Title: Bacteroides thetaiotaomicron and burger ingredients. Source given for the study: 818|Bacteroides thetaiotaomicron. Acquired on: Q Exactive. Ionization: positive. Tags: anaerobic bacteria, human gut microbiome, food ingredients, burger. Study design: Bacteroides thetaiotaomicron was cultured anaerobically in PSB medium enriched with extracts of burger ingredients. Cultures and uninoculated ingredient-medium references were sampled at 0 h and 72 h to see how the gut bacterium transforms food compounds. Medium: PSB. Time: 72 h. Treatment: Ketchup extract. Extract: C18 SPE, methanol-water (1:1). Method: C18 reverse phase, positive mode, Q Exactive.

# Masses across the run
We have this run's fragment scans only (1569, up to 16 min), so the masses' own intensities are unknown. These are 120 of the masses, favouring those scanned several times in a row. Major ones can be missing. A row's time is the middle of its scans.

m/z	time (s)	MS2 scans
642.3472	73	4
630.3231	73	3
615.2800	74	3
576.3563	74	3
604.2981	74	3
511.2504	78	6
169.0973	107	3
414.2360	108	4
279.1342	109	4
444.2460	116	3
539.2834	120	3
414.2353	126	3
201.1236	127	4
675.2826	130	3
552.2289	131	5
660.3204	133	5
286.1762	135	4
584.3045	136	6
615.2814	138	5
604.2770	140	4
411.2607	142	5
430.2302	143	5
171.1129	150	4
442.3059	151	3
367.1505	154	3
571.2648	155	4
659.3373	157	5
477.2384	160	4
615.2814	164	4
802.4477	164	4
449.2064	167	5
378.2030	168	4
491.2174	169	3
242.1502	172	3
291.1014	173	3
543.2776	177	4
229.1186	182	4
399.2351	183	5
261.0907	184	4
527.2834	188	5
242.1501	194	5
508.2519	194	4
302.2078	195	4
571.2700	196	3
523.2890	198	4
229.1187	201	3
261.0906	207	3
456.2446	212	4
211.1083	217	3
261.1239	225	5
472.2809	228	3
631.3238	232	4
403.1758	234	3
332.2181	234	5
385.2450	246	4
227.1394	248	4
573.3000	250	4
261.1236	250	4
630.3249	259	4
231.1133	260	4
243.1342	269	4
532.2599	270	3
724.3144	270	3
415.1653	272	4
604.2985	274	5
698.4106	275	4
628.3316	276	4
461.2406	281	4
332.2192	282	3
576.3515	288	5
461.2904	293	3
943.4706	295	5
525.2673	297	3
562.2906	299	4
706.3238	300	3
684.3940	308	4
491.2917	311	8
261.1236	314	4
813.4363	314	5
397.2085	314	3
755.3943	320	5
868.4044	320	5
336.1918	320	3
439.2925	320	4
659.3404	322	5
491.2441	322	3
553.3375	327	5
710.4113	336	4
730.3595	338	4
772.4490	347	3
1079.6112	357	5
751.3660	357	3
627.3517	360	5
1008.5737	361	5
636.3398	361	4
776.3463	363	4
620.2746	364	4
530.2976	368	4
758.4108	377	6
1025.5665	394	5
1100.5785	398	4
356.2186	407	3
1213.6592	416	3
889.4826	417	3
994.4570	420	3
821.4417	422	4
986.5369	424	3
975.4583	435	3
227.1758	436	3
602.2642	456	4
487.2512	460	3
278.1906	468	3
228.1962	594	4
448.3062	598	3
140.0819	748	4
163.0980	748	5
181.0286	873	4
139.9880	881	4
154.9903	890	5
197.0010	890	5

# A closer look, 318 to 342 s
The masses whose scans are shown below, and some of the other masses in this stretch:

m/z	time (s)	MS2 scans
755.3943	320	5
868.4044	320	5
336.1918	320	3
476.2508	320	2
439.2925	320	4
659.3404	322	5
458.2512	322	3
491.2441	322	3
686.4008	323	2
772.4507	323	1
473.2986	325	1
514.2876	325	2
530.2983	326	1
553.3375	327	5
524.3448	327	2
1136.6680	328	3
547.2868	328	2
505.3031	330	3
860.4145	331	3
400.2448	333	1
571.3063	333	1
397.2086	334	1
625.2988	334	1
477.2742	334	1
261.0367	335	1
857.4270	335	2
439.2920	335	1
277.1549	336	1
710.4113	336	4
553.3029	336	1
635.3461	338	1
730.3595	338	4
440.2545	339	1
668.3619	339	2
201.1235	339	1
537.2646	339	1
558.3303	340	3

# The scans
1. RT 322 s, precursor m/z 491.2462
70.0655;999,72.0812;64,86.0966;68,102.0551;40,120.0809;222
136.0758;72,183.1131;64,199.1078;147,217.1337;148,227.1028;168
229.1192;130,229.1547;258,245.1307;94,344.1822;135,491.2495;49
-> Small ions: 136.0758 C8H10NO+, 120.0809 C8H10N+, 86.0966 C5H12N+, 72.0812 C4H10N+, 70.0655 C4H8N+. Commonly read as 120.0809 (phenylalanine immonium), 70.0655 (proline immonium), though other structures fit.

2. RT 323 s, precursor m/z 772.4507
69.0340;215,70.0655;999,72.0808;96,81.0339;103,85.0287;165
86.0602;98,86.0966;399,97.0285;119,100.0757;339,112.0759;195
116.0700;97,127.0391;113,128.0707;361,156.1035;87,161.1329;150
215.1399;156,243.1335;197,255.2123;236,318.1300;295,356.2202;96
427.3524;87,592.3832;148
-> Small ions: 161.1329 C12H17+, 128.0707 C6H10NO2+, 127.0391 C6H7O3+, 112.0759 C6H10NO+, 100.0757 C5H10NO+, 97.0285 C5H5O2+, 86.0966 C5H12N+, 86.0602 C4H8NO+, 85.0287 C4H5O2+, 81.0339 C5H5O+, 72.0808 C4H10N+, 70.0655 C4H8N+, 69.0340 C4H5O+. Commonly read as 86.0966 (leucine or isoleucine immonium), 70.0655 (proline immonium), though other structures fit.

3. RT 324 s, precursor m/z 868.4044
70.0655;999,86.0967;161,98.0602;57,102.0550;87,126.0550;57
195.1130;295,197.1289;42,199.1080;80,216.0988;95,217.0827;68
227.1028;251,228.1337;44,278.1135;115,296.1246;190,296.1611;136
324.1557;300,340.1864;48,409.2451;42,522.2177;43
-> C37H58N9O15+; most likely C37H57N9O15 as [M+H]+. No structure assigned. (p = 0.87).
Fragment ions:
  m/z 340.1864 C16H26N3O5+
  m/z 324.1557 C15H22N3O5+
  m/z 296.1246 C13H18N3O5+
  m/z 278.1135 C13H16N3O4+
  m/z 228.1337 C10H18N3O3+
  m/z 227.1028 C10H15N2O4+
  m/z 199.1080 C9H15N2O3+
  m/z 197.1289 C10H17N2O2+
  m/z 195.1130 C10H15N2O2+
  m/z 126.0550 C6H8NO2+
  m/z 102.0550 C4H8NO2+
  m/z 98.0602 C5H8NO+
  m/z 86.0967 C5H12N+
  m/z 70.0655 C4H8N+

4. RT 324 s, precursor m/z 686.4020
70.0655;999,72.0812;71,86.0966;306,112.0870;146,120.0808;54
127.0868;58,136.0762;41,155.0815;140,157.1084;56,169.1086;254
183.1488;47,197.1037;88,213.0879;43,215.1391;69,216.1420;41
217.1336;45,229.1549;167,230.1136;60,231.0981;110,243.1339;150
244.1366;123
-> Ion formula probably C33H52N9O7+. (p = 0.76).
Fragment ions:
  m/z 243.1339 C11H19N2O4+
  m/z 231.0981 C9H15N2O5+
  m/z 230.1136 C9H16N3O4+
  m/z 229.1549 C11H21N2O3+
  m/z 217.1336 C13H17N2O+
  m/z 215.1391 C10H19N2O3+
  m/z 197.1037 C8H13N4O2+
  m/z 183.1488 C10H19N2O+
  m/z 169.1086 C7H13N4O+
  m/z 157.1084 C6H13N4O+
  m/z 155.0815 C7H11N2O2+
  m/z 136.0762 C8H10NO+
  m/z 127.0868 C6H11N2O+
  m/z 120.0808 C8H10N+
  m/z 112.0870 C5H10N3+
  m/z 86.0966 C5H12N+
  m/z 72.0812 C4H10N+
  m/z 70.0655 C4H8N+

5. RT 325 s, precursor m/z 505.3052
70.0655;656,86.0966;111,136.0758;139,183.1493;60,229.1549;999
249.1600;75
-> Tentatively CCC(C)C(NC(=O)C1CCCN1C(=O)C(NC(=O)C(N)Cc1ccc(O)cc1)C(C)CC)C(=O)O or a related isomer (C26H40N4O6, [M+H]+). (p = 0.53).
Fragment ions:
  m/z 249.1600 C14H21N2O2+
  m/z 229.1549 C11H21N2O3+
  m/z 183.1493 C10H19N2O+
  m/z 136.0758 C8H10NO+
  m/z 86.0966 C5H12N+
  m/z 70.0655 C4H8N+

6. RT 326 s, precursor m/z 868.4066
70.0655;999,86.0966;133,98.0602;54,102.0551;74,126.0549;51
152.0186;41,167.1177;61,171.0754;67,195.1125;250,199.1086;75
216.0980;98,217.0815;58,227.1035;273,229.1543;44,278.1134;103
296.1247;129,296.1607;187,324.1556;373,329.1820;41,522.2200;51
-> C37H58N9O15+; most likely C37H57N9O15 as [M+H]+. No structure assigned. (p = 0.87).
Fragment ions:
  m/z 324.1556 C15H22N3O5+
  m/z 296.1607 C14H22N3O4+
  m/z 278.1134 C13H16N3O4+
  m/z 229.1543 C11H21N2O3+
  m/z 217.0815 C8H13N2O5+
  m/z 216.0980 C8H14N3O4+
  m/z 199.1086 C9H15N2O3+
  m/z 195.1125 C10H15N2O2+
  m/z 167.1177 C9H15N2O+
  m/z 152.0186 C3H6NO6+
  m/z 126.0549 C6H8NO2+
  m/z 102.0551 C4H8NO2+
  m/z 98.0602 C5H8NO+
  m/z 86.0966 C5H12N+
  m/z 70.0655 C4H8N+

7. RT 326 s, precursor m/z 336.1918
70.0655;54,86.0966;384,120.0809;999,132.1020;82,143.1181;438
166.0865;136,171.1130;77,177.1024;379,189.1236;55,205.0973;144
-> Tentatively Gly-Leu-Phe, CC(C)CC(NC(=O)CN)C(=O)NC(Cc1ccccc1)C(=O)O or a related isomer (C17H25N3O4, [M+H]+). (p = 0.52).
Chance of each structure for C17H25N3O4 [M+H]+:
  0.29 Gly-Leu-Phe, CC(C)CC(NC(=O)CN)C(=O)NC(Cc1ccccc1)C(=O)O
  0.05 Gly-Phe-Leu, CC(C)CC(NC(=O)C(Cc1ccccc1)NC(=O)CN)C(=O)O
  0.05 Gly-Phe-Ile, CCC(C)C(NC(=O)C(Cc1ccccc1)NC(=O)CN)C(=O)O
  0.05 Gly-Ile-Phe, CCC(C)C(NC(=O)CN)C(=O)NC(Cc1ccccc1)C(=O)O
  0.56 other
Fragment ions:
  m/z 205.0973 C11H13N2O2+
  m/z 189.1236 C8H17N2O3+
  m/z 177.1024 C10H13N2O+
  m/z 171.1130 C8H15N2O2+
  m/z 166.0865 C9H12NO2+
  m/z 143.1181 C7H15N2O+
  m/z 132.1020 C6H14NO2+
  m/z 120.0809 C8H10N+
  m/z 86.0966 C5H12N+
  m/z 70.0655 C4H8N+

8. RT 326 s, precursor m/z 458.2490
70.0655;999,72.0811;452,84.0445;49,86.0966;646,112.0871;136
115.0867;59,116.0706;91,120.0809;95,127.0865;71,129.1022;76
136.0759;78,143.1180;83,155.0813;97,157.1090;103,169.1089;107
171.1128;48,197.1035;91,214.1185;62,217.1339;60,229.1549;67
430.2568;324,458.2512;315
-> C22H32N7O4+; most likely C22H31N7O4 as [M+H]+. No structure assigned. (p = 0.75).
Chance of each structure for C22H31N7O4 [M+H]+:
  0.10 N=C(N)NCCCC1NC(=O)CNC(=O)C2CCCN2C(=O)C(Cc2ccccc2)NC1=O (in silico)
  0.03 N=C(N)NCCCC1NC(=O)C(Cc2ccccc2)NC(=O)C2CCCN2C(=O)CNC1=O (in silico)
  0.87 other
Fragment ions:
  m/z 458.2512 C22H32N7O4+ (precursor)
  m/z 430.2568 C21H32N7O3+ (CO lost)
  m/z 229.1549 C11H21N2O3+
  m/z 217.1339 C13H17N2O+
  m/z 214.1185 C9H16N3O3+
  m/z 197.1035 C8H13N4O2+
  m/z 171.1128 C8H15N2O2+
  m/z 169.1089 C7H13N4O+
  m/z 157.1090 C6H13N4O+
  m/z 155.0813 C7H11N2O2+
  m/z 143.1180 C7H15N2O+
  m/z 136.0759 C8H10NO+
  m/z 129.1022 C6H13N2O+
  m/z 127.0865 C6H11N2O+
  m/z 120.0809 C8H10N+
  m/z 116.0706 C5H10NO2+
  m/z 115.0867 C5H11N2O+
  m/z 112.0871 C5H10N3+
  m/z 86.0966 C5H12N+
  m/z 84.0445 C4H6NO+
  m/z 72.0811 C4H10N+
  m/z 70.0655 C4H8N+

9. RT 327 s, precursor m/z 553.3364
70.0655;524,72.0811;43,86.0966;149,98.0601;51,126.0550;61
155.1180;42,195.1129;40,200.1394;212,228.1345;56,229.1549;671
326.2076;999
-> Tentatively CCC(C)C(NC(=O)C(N)CC(N)=O)C(=O)N1CCCC1C(=O)N1CCCC1C(=O)NC(CC(C)C)C(=O)O or a related isomer (C26H44N6O7, [M+H]+). (p = 0.52). Class: Polypeptides. A better scan would help confirm this.
Fragment ions:
  m/z 326.2076 C16H28N3O4+
  m/z 229.1549 C11H21N2O3+
  m/z 228.1345 C10H18N3O3+
  m/z 200.1394 C9H18N3O2+
  m/z 195.1129 C10H15N2O2+
  m/z 155.1180 C8H15N2O+
  m/z 126.0550 C6H8NO2+
  m/z 98.0601 C5H8NO+
  m/z 86.0966 C5H12N+
  m/z 72.0811 C4H10N+
  m/z 70.0655 C4H8N+

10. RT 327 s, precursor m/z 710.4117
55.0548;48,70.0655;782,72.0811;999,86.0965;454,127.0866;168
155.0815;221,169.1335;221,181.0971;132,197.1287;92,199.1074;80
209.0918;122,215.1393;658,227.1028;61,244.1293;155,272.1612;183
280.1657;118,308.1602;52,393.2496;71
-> Likely CC(C)CC(NC(=O)C(NC(=O)C1CCCN1C(=O)C(N)CCC(=O)O)C(C)C)C(=O)NCC(=O)N1CCCC1C(=O)NC(C(=O)O)C(C)C or a close isomer (C33H55N7O10, [M+H]+). (p = 0.74).
Fragment ions:
  m/z 308.1602 C15H22N3O4+
  m/z 280.1657 C14H22N3O3+
  m/z 244.1293 C10H18N3O4+
  m/z 227.1028 C10H15N2O4+
  m/z 215.1393 C10H19N2O3+
  m/z 209.0918 C10H13N2O3+
  m/z 199.1074 C9H15N2O3+
  m/z 197.1287 C10H17N2O2+
  m/z 181.0971 C9H13N2O2+
  m/z 169.1335 C9H17N2O+
  m/z 155.0815 C7H11N2O2+
  m/z 127.0866 C6H11N2O+
  m/z 86.0965 C5H12N+
  m/z 72.0811 C4H10N+
  m/z 70.0655 C4H8N+
  m/z 55.0548 C4H7+

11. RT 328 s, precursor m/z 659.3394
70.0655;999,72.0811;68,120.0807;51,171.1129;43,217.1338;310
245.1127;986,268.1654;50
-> Likely CC(NC(=O)C(N)C(C)C)C(=O)N1CCCC1C(=O)NC(Cc1ccccc1)C(=O)N1CCCC1C(=O)NC(CCC(=O)O)C(=O)O or a close isomer (C32H46N6O9, [M+H]+). (p = 0.74). Class: Carboxylic acids and derivatives.
Fragment ions:
  m/z 268.1654 C13H22N3O3+
  m/z 245.1127 C10H17N2O5+
  m/z 217.1338 C13H17N2O+
  m/z 171.1129 C8H15N2O2+
  m/z 120.0807 C8H10N+
  m/z 72.0811 C4H10N+
  m/z 70.0655 C4H8N+

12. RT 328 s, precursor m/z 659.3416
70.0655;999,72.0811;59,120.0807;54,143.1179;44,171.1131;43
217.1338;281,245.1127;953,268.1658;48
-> Likely CC(NC(=O)C(N)C(C)C)C(=O)N1CCCC1C(=O)NC(Cc1ccccc1)C(=O)N1CCCC1C(=O)NC(CCC(=O)O)C(=O)O or a close isomer (C32H46N6O9, [M+H]+). (p = 0.74).
Fragment ions:
  m/z 268.1658 C13H22N3O3+
  m/z 245.1127 C10H17N2O5+
  m/z 217.1338 C13H17N2O+
  m/z 171.1131 C8H15N2O2+
  m/z 143.1179 C7H15N2O+
  m/z 120.0807 C8H10N+
  m/z 72.0811 C4H10N+
  m/z 70.0655 C4H8N+

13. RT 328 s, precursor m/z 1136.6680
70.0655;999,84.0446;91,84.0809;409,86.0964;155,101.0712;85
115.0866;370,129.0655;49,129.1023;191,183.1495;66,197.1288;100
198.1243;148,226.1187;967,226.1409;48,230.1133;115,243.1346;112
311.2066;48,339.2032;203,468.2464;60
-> Small ions: 129.1023 C6H13N2O+, 115.0866 C5H11N2O+, 101.0712 C4H9N2O+, 86.0964 C5H12N+, 84.0809 C5H10N+, 84.0446 C4H6NO+, 70.0655 C4H8N+. Commonly read as 86.0964 (leucine or isoleucine immonium), 84.0809 (lysine or pipecolate immonium), 70.0655 (proline immonium), though other structures fit.

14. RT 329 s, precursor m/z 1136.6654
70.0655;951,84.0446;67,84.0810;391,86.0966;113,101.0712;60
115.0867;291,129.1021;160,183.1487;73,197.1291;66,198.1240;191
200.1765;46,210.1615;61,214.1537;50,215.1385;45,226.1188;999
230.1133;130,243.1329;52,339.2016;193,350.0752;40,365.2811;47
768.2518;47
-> Small ions: 129.1021 C6H13N2O+, 115.0867 C5H11N2O+, 101.0712 C4H9N2O+, 86.0966 C5H12N+, 84.0810 C5H10N+, 84.0446 C4H6NO+, 70.0655 C4H8N+. Commonly read as 84.0810 (lysine or pipecolate immonium), 70.0655 (proline immonium), though other structures fit.

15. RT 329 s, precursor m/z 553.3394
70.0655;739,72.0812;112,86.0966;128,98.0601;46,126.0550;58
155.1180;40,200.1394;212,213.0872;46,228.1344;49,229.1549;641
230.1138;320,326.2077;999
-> Small ions: 126.0550 C6H8NO2+, 86.0966 C5H12N+, 72.0812 C4H10N+, 70.0655 C4H8N+. Commonly read as 70.0655 (proline immonium), though other structures fit. Ranked ion formulas (unconfirmed): C31H45N4O5+ 0.34.

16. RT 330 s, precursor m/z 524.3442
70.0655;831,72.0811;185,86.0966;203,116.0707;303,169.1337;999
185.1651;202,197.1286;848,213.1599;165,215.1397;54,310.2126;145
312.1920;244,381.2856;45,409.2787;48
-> Tentatively CC(C)CC(NC(=O)C(N)C(C)C)C(=O)N1CCCC1C(=O)NC(C(=O)N1CCCC1C(=O)O)C(C)C or a related isomer (C26H45N5O6, [M+H]+). (p = 0.61).
Fragment ions:
  m/z 381.2856 C20H37N4O3+
  m/z 312.1920 C15H26N3O4+
  m/z 310.2126 C16H28N3O3+
  m/z 215.1397 C10H19N2O3+
  m/z 213.1599 C11H21N2O2+
  m/z 197.1286 C10H17N2O2+
  m/z 185.1651 C10H21N2O+
  m/z 169.1337 C9H17N2O+
  m/z 116.0707 C5H10NO2+
  m/z 86.0966 C5H12N+
  m/z 72.0811 C4H10N+
  m/z 70.0655 C4H8N+

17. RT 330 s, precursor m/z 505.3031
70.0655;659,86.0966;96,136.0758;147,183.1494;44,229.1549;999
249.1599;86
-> Tentatively CCC(C)C(NC(=O)C1CCCN1C(=O)C(NC(=O)C(N)Cc1ccc(O)cc1)C(C)CC)C(=O)O or a related isomer (C26H40N4O6, [M+H]+). (p = 0.53).
Fragment ions:
  m/z 249.1599 C14H21N2O2+
  m/z 229.1549 C11H21N2O3+
  m/z 183.1494 C10H19N2O+
  m/z 136.0758 C8H10NO+
  m/z 86.0966 C5H12N+
  m/z 70.0655 C4H8N+

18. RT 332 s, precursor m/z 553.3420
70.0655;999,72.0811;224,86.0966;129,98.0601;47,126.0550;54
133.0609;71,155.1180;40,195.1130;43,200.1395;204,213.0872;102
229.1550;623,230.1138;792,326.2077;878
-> Small ions: 126.0550 C6H8NO2+, 86.0966 C5H12N+, 72.0811 C4H10N+, 70.0655 C4H8N+. Commonly read as 70.0655 (proline immonium), though other structures fit. Ranked ion formulas (unconfirmed): C28H49N4O5S+ 0.24.

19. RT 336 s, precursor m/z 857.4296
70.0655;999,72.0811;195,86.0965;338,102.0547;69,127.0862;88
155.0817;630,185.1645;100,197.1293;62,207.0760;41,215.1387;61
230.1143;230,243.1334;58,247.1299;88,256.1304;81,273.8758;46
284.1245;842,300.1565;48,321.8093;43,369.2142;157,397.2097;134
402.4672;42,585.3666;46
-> Small ions: 155.0817 C7H11N2O2+, 102.0547 C4H8NO2+, 86.0965 C5H12N+, 72.0811 C4H10N+, 70.0655 C4H8N+. Commonly read as 86.0965 (leucine or isoleucine immonium), 70.0655 (proline immonium), though other structures fit.

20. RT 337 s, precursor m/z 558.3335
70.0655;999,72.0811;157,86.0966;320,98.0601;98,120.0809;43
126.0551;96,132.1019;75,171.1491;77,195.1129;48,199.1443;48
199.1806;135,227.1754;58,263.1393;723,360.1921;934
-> Small ions: 171.1491 C9H19N2O+, 132.1019 C6H14NO2+, 126.0551 C6H8NO2+, 98.0601 C5H8NO+, 86.0966 C5H12N+, 72.0811 C4H10N+, 70.0655 C4H8N+. Commonly read as 86.0966 (leucine or isoleucine immonium), 70.0655 (proline immonium), though other structures fit. Ranked ion formulas (unconfirmed): C34H44N3O4+ 0.41.

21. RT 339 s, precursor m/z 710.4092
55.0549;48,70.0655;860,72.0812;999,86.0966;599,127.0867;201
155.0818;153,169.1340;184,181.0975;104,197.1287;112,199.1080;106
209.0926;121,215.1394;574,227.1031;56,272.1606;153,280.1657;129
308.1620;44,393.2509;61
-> Likely CC(C)CC(NC(=O)C(NC(=O)C1CCCN1C(=O)C(N)CCC(=O)O)C(C)C)C(=O)NCC(=O)N1CCCC1C(=O)NC(C(=O)O)C(C)C or a close isomer (C33H55N7O10, [M+H]+). (p = 0.74).
Fragment ions:
  m/z 393.2509 C20H33N4O4+
  m/z 280.1657 C14H22N3O3+
  m/z 272.1606 C12H22N3O4+
  m/z 227.1031 C10H15N2O4+
  m/z 215.1394 C10H19N2O3+
  m/z 209.0926 C10H13N2O3+
  m/z 199.1080 C9H15N2O3+
  m/z 197.1287 C10H17N2O2+
  m/z 181.0975 C9H13N2O2+
  m/z 169.1340 C9H17N2O+
  m/z 155.0818 C7H11N2O2+
  m/z 127.0867 C6H11N2O+
  m/z 86.0966 C5H12N+
  m/z 72.0812 C4H10N+
  m/z 70.0655 C4H8N+
  m/z 55.0549 C4H7+

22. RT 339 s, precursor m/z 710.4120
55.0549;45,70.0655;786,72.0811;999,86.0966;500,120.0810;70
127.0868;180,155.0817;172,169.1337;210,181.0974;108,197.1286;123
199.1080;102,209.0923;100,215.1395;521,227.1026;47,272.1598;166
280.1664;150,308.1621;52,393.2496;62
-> Likely CC(C)CC(NC(=O)C(NC(=O)C1CCCN1C(=O)C(N)CCC(=O)O)C(C)C)C(=O)NCC(=O)N1CCCC1C(=O)NC(C(=O)O)C(C)C or a close isomer (C33H55N7O10, [M+H]+). (p = 0.74).
Fragment ions:
  m/z 308.1621 C16H18N7+
  m/z 280.1664 C14H22N3O3+
  m/z 227.1026 C10H15N2O4+
  m/z 215.1395 C10H19N2O3+
  m/z 209.0923 C10H13N2O3+
  m/z 199.1080 C9H15N2O3+
  m/z 197.1286 C10H17N2O2+
  m/z 181.0974 C9H13N2O2+
  m/z 169.1337 C9H17N2O+
  m/z 155.0817 C7H11N2O2+
  m/z 127.0868 C6H11N2O+
  m/z 120.0810 C8H10N+
  m/z 86.0966 C5H12N+
  m/z 72.0811 C4H10N+
  m/z 70.0655 C4H8N+
  m/z 55.0549 C4H7+

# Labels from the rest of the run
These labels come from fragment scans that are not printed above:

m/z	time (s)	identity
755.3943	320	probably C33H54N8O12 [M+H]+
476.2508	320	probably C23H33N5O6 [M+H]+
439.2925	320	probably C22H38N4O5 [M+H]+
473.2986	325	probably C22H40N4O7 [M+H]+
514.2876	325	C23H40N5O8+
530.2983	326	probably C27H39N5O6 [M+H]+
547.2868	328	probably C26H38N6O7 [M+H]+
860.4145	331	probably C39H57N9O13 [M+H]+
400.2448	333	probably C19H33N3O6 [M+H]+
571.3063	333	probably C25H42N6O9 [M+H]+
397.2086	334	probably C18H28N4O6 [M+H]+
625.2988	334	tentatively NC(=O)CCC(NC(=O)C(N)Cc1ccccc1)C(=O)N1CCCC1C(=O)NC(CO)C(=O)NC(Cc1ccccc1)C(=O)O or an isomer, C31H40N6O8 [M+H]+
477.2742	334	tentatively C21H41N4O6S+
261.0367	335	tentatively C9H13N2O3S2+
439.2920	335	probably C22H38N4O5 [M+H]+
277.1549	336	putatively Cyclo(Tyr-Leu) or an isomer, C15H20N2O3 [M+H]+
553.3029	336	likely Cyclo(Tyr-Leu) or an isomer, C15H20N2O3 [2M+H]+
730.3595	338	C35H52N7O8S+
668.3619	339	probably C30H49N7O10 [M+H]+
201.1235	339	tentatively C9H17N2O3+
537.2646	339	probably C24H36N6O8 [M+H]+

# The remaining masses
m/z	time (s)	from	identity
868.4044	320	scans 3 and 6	probably C37H57N9O15 [M+H]+
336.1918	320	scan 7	tentatively Gly-Leu-Phe or an isomer, C17H25N3O4 [M+H]+
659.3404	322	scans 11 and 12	likely CC(NC(=O)C(N)C(C)C)C(=O)N1CCCC1C(=O)NC(Cc1ccccc1)C(=O)N1CCCC1C(=O)NC(CCC(=O)O)C(=O)O or an isomer, C32H46N6O9 [M+H]+
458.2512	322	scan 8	probably C22H31N7O4 [M+H]+
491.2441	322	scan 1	not assigned
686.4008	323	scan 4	tentatively C33H52N9O7+
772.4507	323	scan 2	not assigned
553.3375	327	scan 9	tentatively CCC(C)C(NC(=O)C(N)CC(N)=O)C(=O)N1CCCC1C(=O)N1CCCC1C(=O)NC(CC(C)C)C(=O)O or an isomer, C26H44N6O7 [M+H]+
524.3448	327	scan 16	tentatively CC(C)CC(NC(=O)C(N)C(C)C)C(=O)N1CCCC1C(=O)NC(C(=O)N1CCCC1C(=O)O)C(C)C or an isomer, C26H45N5O6 [M+H]+
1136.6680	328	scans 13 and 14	not assigned
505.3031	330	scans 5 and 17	tentatively CCC(C)C(NC(=O)C1CCCN1C(=O)C(NC(=O)C(N)Cc1ccc(O)cc1)C(C)CC)C(=O)O or an isomer, C26H40N4O6 [M+H]+
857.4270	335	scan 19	not assigned
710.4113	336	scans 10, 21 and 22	likely CC(C)CC(NC(=O)C(NC(=O)C1CCCN1C(=O)C(N)CCC(=O)O)C(C)C)C(=O)NCC(=O)N1CCCC1C(=O)NC(C(=O)O)C(C)C or an isomer, C33H55N7O10 [M+H]+
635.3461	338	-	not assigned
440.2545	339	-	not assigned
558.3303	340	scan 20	not assigned